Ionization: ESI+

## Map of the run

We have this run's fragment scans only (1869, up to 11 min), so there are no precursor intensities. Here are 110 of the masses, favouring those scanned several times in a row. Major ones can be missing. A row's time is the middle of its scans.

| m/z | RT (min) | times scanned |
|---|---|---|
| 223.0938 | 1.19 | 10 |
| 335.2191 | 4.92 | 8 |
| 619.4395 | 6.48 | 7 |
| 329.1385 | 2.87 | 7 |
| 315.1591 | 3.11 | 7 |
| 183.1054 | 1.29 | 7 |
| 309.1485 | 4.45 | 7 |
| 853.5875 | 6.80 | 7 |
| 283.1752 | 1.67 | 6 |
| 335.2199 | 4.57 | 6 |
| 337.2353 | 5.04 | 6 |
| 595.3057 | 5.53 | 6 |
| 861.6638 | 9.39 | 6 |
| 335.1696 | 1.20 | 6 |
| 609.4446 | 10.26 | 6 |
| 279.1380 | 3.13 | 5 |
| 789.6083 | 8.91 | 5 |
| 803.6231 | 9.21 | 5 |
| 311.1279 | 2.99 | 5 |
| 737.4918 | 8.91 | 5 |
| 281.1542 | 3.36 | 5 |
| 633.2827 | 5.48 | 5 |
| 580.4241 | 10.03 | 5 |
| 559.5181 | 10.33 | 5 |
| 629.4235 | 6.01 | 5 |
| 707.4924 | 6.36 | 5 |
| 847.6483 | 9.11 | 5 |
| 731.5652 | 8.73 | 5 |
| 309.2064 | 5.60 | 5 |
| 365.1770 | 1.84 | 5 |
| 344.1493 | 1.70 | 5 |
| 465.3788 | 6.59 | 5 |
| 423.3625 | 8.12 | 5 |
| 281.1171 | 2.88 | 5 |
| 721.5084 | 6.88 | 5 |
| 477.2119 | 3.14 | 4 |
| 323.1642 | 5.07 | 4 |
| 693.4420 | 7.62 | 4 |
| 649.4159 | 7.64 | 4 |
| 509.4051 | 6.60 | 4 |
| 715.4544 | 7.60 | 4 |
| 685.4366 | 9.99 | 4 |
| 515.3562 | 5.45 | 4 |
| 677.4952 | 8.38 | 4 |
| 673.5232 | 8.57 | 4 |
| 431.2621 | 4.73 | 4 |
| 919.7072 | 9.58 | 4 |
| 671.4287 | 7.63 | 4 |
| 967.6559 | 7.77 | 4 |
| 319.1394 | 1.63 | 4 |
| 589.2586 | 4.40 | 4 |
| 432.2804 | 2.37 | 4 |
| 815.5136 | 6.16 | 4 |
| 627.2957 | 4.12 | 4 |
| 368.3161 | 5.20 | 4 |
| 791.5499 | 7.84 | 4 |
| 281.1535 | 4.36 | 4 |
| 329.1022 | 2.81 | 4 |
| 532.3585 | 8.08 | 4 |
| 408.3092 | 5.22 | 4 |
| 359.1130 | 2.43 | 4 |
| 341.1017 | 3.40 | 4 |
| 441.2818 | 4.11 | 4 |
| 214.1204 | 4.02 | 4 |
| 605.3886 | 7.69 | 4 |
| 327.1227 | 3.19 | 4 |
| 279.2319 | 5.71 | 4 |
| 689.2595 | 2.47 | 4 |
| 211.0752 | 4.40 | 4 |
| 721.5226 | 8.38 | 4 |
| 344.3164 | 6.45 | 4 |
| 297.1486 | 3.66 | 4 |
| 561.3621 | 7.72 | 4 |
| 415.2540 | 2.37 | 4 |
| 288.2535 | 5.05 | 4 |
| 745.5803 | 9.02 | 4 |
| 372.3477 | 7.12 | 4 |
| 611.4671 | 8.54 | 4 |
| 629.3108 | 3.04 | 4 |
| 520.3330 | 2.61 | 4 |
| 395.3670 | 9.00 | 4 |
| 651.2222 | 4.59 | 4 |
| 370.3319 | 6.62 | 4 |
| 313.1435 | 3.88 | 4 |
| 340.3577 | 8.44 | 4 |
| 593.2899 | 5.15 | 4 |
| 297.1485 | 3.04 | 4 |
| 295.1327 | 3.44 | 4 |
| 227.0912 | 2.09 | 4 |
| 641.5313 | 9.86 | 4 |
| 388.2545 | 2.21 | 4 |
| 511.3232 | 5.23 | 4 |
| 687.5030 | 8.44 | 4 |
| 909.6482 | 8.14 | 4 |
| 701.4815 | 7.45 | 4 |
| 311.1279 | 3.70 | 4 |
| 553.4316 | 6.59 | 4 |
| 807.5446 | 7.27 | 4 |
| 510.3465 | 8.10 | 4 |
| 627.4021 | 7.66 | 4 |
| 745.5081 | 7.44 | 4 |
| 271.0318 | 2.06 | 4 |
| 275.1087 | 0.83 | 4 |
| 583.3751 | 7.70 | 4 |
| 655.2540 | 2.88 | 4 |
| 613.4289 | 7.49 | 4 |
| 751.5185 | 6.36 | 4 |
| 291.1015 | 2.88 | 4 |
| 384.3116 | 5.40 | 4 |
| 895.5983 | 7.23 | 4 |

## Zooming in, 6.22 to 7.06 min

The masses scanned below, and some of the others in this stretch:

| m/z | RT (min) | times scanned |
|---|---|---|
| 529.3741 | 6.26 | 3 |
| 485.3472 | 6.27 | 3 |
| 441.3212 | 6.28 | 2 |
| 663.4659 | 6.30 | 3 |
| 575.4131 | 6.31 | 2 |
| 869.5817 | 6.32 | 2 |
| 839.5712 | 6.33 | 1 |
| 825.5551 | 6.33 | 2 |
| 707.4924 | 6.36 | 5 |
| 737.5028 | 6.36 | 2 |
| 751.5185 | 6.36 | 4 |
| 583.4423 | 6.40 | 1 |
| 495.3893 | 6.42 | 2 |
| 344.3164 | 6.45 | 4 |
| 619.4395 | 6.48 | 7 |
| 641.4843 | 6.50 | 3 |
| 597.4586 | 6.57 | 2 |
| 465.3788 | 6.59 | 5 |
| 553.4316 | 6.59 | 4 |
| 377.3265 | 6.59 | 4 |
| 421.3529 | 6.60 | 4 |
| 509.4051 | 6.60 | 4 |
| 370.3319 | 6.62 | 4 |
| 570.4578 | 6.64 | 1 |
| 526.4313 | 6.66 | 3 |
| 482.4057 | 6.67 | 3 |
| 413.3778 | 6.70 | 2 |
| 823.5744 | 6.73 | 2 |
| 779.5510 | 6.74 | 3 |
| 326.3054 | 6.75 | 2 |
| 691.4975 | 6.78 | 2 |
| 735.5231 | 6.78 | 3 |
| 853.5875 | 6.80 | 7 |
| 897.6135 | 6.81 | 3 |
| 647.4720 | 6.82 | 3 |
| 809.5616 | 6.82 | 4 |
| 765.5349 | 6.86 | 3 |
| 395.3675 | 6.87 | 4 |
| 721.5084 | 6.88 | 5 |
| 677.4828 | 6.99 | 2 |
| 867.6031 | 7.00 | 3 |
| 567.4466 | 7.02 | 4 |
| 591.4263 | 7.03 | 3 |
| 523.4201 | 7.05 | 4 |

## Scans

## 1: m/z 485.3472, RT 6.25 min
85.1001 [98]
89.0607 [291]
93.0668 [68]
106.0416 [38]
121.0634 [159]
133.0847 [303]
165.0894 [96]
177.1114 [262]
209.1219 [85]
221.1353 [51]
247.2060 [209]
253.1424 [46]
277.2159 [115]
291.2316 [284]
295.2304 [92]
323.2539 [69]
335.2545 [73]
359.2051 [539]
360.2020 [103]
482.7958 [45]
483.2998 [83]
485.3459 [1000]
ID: Tentatively CCCCCCCCCc1ccc(OCCOCCOCCOCCOCCOCCO)cc1 or a related isomer (C27H48O7, [M+H]+). (p = 0.50). Class: Benzene and substituted derivatives. A better scan would help confirm this.
Structure candidates for C27H48O7 [M+H]+, most likely first: CCCCCCCCCc1ccc(OCCOCCOCCOCCOCCOCCO)cc1 0.11; CCCCCCC(C)(C)c1ccc(OCCOCCOCCOCCOCCOCCO)cc1 0.10; other 0.79

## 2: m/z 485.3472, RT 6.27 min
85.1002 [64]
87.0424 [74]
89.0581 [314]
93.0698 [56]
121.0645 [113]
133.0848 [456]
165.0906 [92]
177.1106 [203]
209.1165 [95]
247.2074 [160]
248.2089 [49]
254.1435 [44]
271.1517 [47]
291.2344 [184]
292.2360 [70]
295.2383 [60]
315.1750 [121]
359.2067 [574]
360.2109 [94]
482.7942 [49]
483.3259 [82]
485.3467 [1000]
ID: Tentatively CCCCCCCCCc1ccc(OCCOCCOCCOCCOCCOCCO)cc1 or a related isomer (C27H48O7, [M+H]+). (p = 0.50). Class: Benzene and substituted derivatives. A better scan would help confirm this.
Structure candidates for C27H48O7 [M+H]+, most likely first: CCCCCCCCCc1ccc(OCCOCCOCCOCCOCCOCCO)cc1 0.11; CCCCCCC(C)(C)c1ccc(OCCOCCOCCOCCOCCOCCO)cc1 0.10; other 0.79

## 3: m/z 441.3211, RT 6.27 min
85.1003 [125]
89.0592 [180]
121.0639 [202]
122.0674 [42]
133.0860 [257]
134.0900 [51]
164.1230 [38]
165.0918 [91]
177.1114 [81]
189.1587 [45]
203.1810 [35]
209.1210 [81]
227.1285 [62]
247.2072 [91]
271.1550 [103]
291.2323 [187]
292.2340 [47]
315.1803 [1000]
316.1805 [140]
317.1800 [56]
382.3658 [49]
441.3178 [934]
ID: Fragments: 315.1803 C16H27O6+, 121.0639 C8H9O+. Likely formula C25H44O6 ([M+H]+, ion C25H45O6+). (p = 0.90). Class: Benzene and substituted derivatives.
Structure candidates for C25H44O6 [M+H]+, most likely first: CCCCCCC(C)(C)c1ccc(OCCOCCOCCOCCOCCO)cc1 0.23; CCCCCCCCCc1ccc(OCCOCCOCCOCCOCCO)cc1 0.22; other 0.55

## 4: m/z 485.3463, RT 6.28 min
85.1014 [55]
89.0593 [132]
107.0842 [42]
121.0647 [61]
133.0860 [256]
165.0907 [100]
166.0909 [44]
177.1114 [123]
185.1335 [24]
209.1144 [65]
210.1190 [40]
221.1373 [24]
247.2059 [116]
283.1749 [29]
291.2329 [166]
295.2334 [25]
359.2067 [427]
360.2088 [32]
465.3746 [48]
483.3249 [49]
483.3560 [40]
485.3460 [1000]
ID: Assigned ions: 359.2067 C18H31O7+, 247.2059 C17H27O+, 165.0907 C10H13O2+, 121.0647 C8H9O+. Likely formula C27H48O7 ([M+H]+, ion C27H49O7+). (p = 0.92). Class: Benzene and substituted derivatives.
Structure candidates for C27H48O7 [M+H]+, most likely first: CCCCCCC(C)(C)c1ccc(OCCOCCOCCOCCOCCOCCO)cc1 0.26; CCCCCCCCCc1ccc(OCCOCCOCCOCCOCCOCCO)cc1 0.05; other 0.69

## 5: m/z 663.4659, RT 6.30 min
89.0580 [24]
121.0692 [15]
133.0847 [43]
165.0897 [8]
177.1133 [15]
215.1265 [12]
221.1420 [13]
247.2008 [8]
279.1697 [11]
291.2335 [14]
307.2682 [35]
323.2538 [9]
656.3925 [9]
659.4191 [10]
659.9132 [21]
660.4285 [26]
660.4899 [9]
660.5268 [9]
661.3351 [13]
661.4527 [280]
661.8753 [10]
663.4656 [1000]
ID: Ion formula probably C33H68NaO11+. Another ion of the same compound would help confirm this.

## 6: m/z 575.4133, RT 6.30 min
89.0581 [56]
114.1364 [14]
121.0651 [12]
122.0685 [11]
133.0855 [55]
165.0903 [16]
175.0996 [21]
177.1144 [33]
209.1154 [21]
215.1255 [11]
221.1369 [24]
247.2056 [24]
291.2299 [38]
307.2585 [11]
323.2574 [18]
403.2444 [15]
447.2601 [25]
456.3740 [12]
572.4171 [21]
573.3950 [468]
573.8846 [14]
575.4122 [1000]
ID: Ion formula probably C29H60NaO9+. Another ion of the same compound would help confirm this.

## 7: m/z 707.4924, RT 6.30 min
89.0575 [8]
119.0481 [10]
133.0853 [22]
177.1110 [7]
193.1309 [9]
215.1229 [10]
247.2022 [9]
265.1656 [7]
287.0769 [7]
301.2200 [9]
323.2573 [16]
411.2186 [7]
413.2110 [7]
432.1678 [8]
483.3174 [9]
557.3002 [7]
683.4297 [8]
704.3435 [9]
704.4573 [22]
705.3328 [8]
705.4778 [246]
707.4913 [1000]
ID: Ion formula probably C46H69NaO2P+. A better scan would help confirm this.

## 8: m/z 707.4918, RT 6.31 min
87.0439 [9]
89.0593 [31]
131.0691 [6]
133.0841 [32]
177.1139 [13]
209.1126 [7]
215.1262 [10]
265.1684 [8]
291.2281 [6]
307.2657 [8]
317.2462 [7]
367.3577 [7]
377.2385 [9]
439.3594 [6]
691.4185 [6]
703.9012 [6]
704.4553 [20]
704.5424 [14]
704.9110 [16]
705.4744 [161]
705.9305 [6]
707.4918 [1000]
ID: Ion formula probably C46H69NaO2P+. A better scan would help confirm this.

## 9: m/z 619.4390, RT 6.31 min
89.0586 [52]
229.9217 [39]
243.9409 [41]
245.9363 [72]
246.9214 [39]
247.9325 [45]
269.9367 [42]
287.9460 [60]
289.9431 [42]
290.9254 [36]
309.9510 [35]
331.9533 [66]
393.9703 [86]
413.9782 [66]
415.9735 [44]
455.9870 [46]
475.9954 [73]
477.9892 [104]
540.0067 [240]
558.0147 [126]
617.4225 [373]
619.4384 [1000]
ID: Ion formula probably C31H64NaO10+. Another ion of the same compound would help confirm this.

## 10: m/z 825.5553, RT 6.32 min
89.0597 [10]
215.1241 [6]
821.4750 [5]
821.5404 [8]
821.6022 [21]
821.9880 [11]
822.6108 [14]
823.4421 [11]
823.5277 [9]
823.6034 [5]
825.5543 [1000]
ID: Ion formula probably C40H82NaO15+. Another ion of the same compound would help confirm this.

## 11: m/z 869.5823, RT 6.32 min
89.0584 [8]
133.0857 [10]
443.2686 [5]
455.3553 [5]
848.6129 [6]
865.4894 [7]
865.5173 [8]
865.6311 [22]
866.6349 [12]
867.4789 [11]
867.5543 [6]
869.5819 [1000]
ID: Ion formula probably C42H86NaO16+. Another ion of the same compound would help confirm this.

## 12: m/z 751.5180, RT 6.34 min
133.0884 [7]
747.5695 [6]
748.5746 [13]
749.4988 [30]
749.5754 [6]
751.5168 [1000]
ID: Ion formula probably C43H77O6P2+. A better scan would help confirm this.

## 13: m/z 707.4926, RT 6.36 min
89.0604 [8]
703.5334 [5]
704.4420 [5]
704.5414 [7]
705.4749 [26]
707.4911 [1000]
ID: Ion formula probably C46H69NaO2P+. A better scan would help confirm this.

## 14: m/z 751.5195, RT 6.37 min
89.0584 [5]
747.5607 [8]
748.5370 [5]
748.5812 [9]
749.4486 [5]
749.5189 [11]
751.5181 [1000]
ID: Ion formula probably C43H77O6P2+. A better scan would help confirm this.

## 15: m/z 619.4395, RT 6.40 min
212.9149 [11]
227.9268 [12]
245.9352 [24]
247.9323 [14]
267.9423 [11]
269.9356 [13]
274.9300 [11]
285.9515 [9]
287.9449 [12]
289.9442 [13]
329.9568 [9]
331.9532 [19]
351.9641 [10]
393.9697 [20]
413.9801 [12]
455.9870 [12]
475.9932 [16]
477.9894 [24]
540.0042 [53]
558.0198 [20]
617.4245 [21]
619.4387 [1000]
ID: Ion formula probably C31H64NaO10+. Another ion of the same compound would help confirm this.

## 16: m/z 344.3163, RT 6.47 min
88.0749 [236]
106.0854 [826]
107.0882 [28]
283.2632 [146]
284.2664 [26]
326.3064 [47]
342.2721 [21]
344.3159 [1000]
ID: Peaks explained: 283.2632 C18H35O2+, 106.0854 C4H12NO2+, 88.0749 C4H10NO+. Composition C20H42NO3+; not identified further. (p = 1.00) Class: Fatty Acyls.

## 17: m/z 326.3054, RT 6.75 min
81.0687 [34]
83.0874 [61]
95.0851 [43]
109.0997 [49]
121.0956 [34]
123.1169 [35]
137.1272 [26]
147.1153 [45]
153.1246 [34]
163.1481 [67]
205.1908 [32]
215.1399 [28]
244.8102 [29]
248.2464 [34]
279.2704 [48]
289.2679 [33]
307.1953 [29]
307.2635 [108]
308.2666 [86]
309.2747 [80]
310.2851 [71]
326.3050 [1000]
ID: Peaks explained: 163.1481 C12H19+, 123.1169 C9H15+, 95.0851 C7H11+. Composition C20H40NO2+; not identified further.

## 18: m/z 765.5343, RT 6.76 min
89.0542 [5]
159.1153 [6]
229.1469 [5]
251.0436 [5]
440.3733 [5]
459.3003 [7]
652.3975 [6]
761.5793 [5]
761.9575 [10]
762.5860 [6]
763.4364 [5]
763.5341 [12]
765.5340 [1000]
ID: Ion formula probably C38H78NaO13+. Another ion of the same compound would help confirm this.

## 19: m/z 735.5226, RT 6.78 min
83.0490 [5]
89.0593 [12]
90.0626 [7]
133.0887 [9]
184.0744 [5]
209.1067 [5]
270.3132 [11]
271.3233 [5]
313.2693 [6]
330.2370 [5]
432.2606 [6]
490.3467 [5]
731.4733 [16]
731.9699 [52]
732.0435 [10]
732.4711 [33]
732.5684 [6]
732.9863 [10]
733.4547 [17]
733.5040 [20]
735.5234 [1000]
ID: Ion formula probably C37H76NaO12+. Another ion of the same compound would help confirm this.

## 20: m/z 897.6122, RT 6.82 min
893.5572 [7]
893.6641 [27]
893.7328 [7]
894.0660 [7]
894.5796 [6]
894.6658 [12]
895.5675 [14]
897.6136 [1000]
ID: Ion formula probably C44H90NaO16+. Another ion of the same compound would help confirm this.

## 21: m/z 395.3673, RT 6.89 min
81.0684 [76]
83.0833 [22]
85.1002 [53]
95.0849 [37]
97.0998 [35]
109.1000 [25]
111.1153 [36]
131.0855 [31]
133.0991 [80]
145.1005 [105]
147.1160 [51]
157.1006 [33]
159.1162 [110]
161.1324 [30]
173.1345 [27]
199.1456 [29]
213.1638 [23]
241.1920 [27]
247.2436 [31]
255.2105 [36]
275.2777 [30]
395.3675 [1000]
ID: Peaks explained: 159.1162 C12H15+, 145.1005 C11H13+, 85.1002 C6H13+. Ion formula probably C29H47+. (p = 0.88). Class: Steroids and steroid derivatives.
Structure candidates, most likely first: Ikshusterol, CCC(CCC(C)C1CCC2C3C(O)C=C4CC(O)CCC4(C)C3CCC12C)C(C)C as [M+H-2H2O]+ 0.19; Stigmast-4-ene-3,6-diol, CCC(CCC(C)C1CCC2C3CC(O)C4=CC(O)CCC4(C)C3CCC12C)C(C)C as [M+H-2H2O]+ 0.04; CCC(CCC(C)C1CCC2C3C=CC4=CC=CCC4(C)C3CCC12C)C(C)C as [M+H]+ 0.04; other 0.73

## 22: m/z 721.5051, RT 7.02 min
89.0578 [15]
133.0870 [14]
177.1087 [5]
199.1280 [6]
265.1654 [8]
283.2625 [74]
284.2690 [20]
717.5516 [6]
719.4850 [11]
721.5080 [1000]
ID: Ion formula probably C36H74NaO12+. Another ion of the same compound would help confirm this. (p = 0.68)

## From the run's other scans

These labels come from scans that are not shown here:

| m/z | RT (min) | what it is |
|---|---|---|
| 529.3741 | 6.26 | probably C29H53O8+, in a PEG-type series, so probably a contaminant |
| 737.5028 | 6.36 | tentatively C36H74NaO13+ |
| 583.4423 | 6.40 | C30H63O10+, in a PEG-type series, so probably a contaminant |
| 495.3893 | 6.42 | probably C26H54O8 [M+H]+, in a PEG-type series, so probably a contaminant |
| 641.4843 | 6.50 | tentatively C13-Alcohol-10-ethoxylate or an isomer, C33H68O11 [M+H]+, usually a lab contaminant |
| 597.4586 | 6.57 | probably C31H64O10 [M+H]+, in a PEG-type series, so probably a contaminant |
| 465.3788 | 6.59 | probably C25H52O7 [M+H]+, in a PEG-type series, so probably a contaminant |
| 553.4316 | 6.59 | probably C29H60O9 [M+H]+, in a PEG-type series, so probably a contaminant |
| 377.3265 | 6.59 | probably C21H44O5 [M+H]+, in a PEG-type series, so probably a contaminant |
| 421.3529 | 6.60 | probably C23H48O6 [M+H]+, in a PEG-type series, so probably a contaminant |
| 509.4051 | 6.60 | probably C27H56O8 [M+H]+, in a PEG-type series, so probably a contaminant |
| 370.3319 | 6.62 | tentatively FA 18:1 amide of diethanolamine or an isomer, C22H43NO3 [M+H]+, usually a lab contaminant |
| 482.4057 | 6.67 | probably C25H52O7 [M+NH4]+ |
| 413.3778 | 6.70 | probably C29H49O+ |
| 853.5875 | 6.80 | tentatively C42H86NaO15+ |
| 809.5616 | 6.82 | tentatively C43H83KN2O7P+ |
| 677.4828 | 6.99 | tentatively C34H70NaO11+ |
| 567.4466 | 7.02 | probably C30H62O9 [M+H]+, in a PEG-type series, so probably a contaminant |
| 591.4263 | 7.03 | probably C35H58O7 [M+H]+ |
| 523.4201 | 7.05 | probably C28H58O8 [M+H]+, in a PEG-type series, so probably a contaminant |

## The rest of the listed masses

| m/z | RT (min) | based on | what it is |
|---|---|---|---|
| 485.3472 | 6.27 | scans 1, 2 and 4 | tentatively CCCCCCCCCc1ccc(OCCOCCOCCOCCOCCOCCO)cc1 or an isomer, C27H48O7 [M+H]+, usually a lab contaminant |
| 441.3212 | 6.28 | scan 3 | probably C25H44O6 [M+H]+, in a PEG-type series, so probably a contaminant |
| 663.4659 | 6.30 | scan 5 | tentatively C33H68NaO11+ |
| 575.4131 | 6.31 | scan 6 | tentatively C29H60NaO9+ |
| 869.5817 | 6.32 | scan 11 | tentatively C42H86NaO16+ |
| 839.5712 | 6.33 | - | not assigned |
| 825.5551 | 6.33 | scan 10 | tentatively C40H82NaO15+ |
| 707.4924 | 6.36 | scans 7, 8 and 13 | tentatively C46H69NaO2P+ |
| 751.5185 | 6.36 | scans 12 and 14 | tentatively C43H77O6P2+ |
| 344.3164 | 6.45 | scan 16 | C20H42NO3+ |
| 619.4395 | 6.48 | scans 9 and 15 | tentatively C31H64NaO10+ |
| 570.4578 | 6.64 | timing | probably [M+NH4]+ of the molecule that gives 553.4316 (C29H60O9), in a PEG-type series, so probably a contaminant |
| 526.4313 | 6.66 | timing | probably [M+NH4]+ of the molecule that gives 509.4051 (C27H56O8), in a PEG-type series, so probably a contaminant |
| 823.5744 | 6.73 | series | likely a PEG-type polymer or detergent, one of a series with steps of C2H4O |
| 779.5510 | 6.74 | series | likely a PEG-type polymer or detergent, one of a series with steps of C2H4O |
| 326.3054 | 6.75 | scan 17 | probably C20H40NO2+ |
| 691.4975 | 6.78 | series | likely a PEG-type polymer or detergent, one of a series with steps of C2H4O |
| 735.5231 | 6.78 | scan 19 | tentatively C37H76NaO12+, in a PEG-type series, so probably a contaminant |
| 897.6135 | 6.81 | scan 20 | tentatively C44H90NaO16+ |
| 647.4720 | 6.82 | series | likely a PEG-type polymer or detergent, one of a series with steps of C2H4O |
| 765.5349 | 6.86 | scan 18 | tentatively C38H78NaO13+ |
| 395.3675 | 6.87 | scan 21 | tentatively C29H47+ |
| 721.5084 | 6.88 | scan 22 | tentatively C36H74NaO12+ |
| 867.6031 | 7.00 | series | likely a PEG-type polymer or detergent, one of a series with steps of C2H4O |

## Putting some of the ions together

- At 6.59 min, 2 masses probably come from one molecule, C29H60O9, in a PEG-type series, so probably a contaminant: 553.4316 [M+H]+ and 570.4578 [M+NH4]+.
- At 6.60 min, 2 masses probably come from one molecule, C27H56O8, in a PEG-type series, so probably a contaminant: 509.4051 [M+H]+ and 526.4313 [M+NH4]+.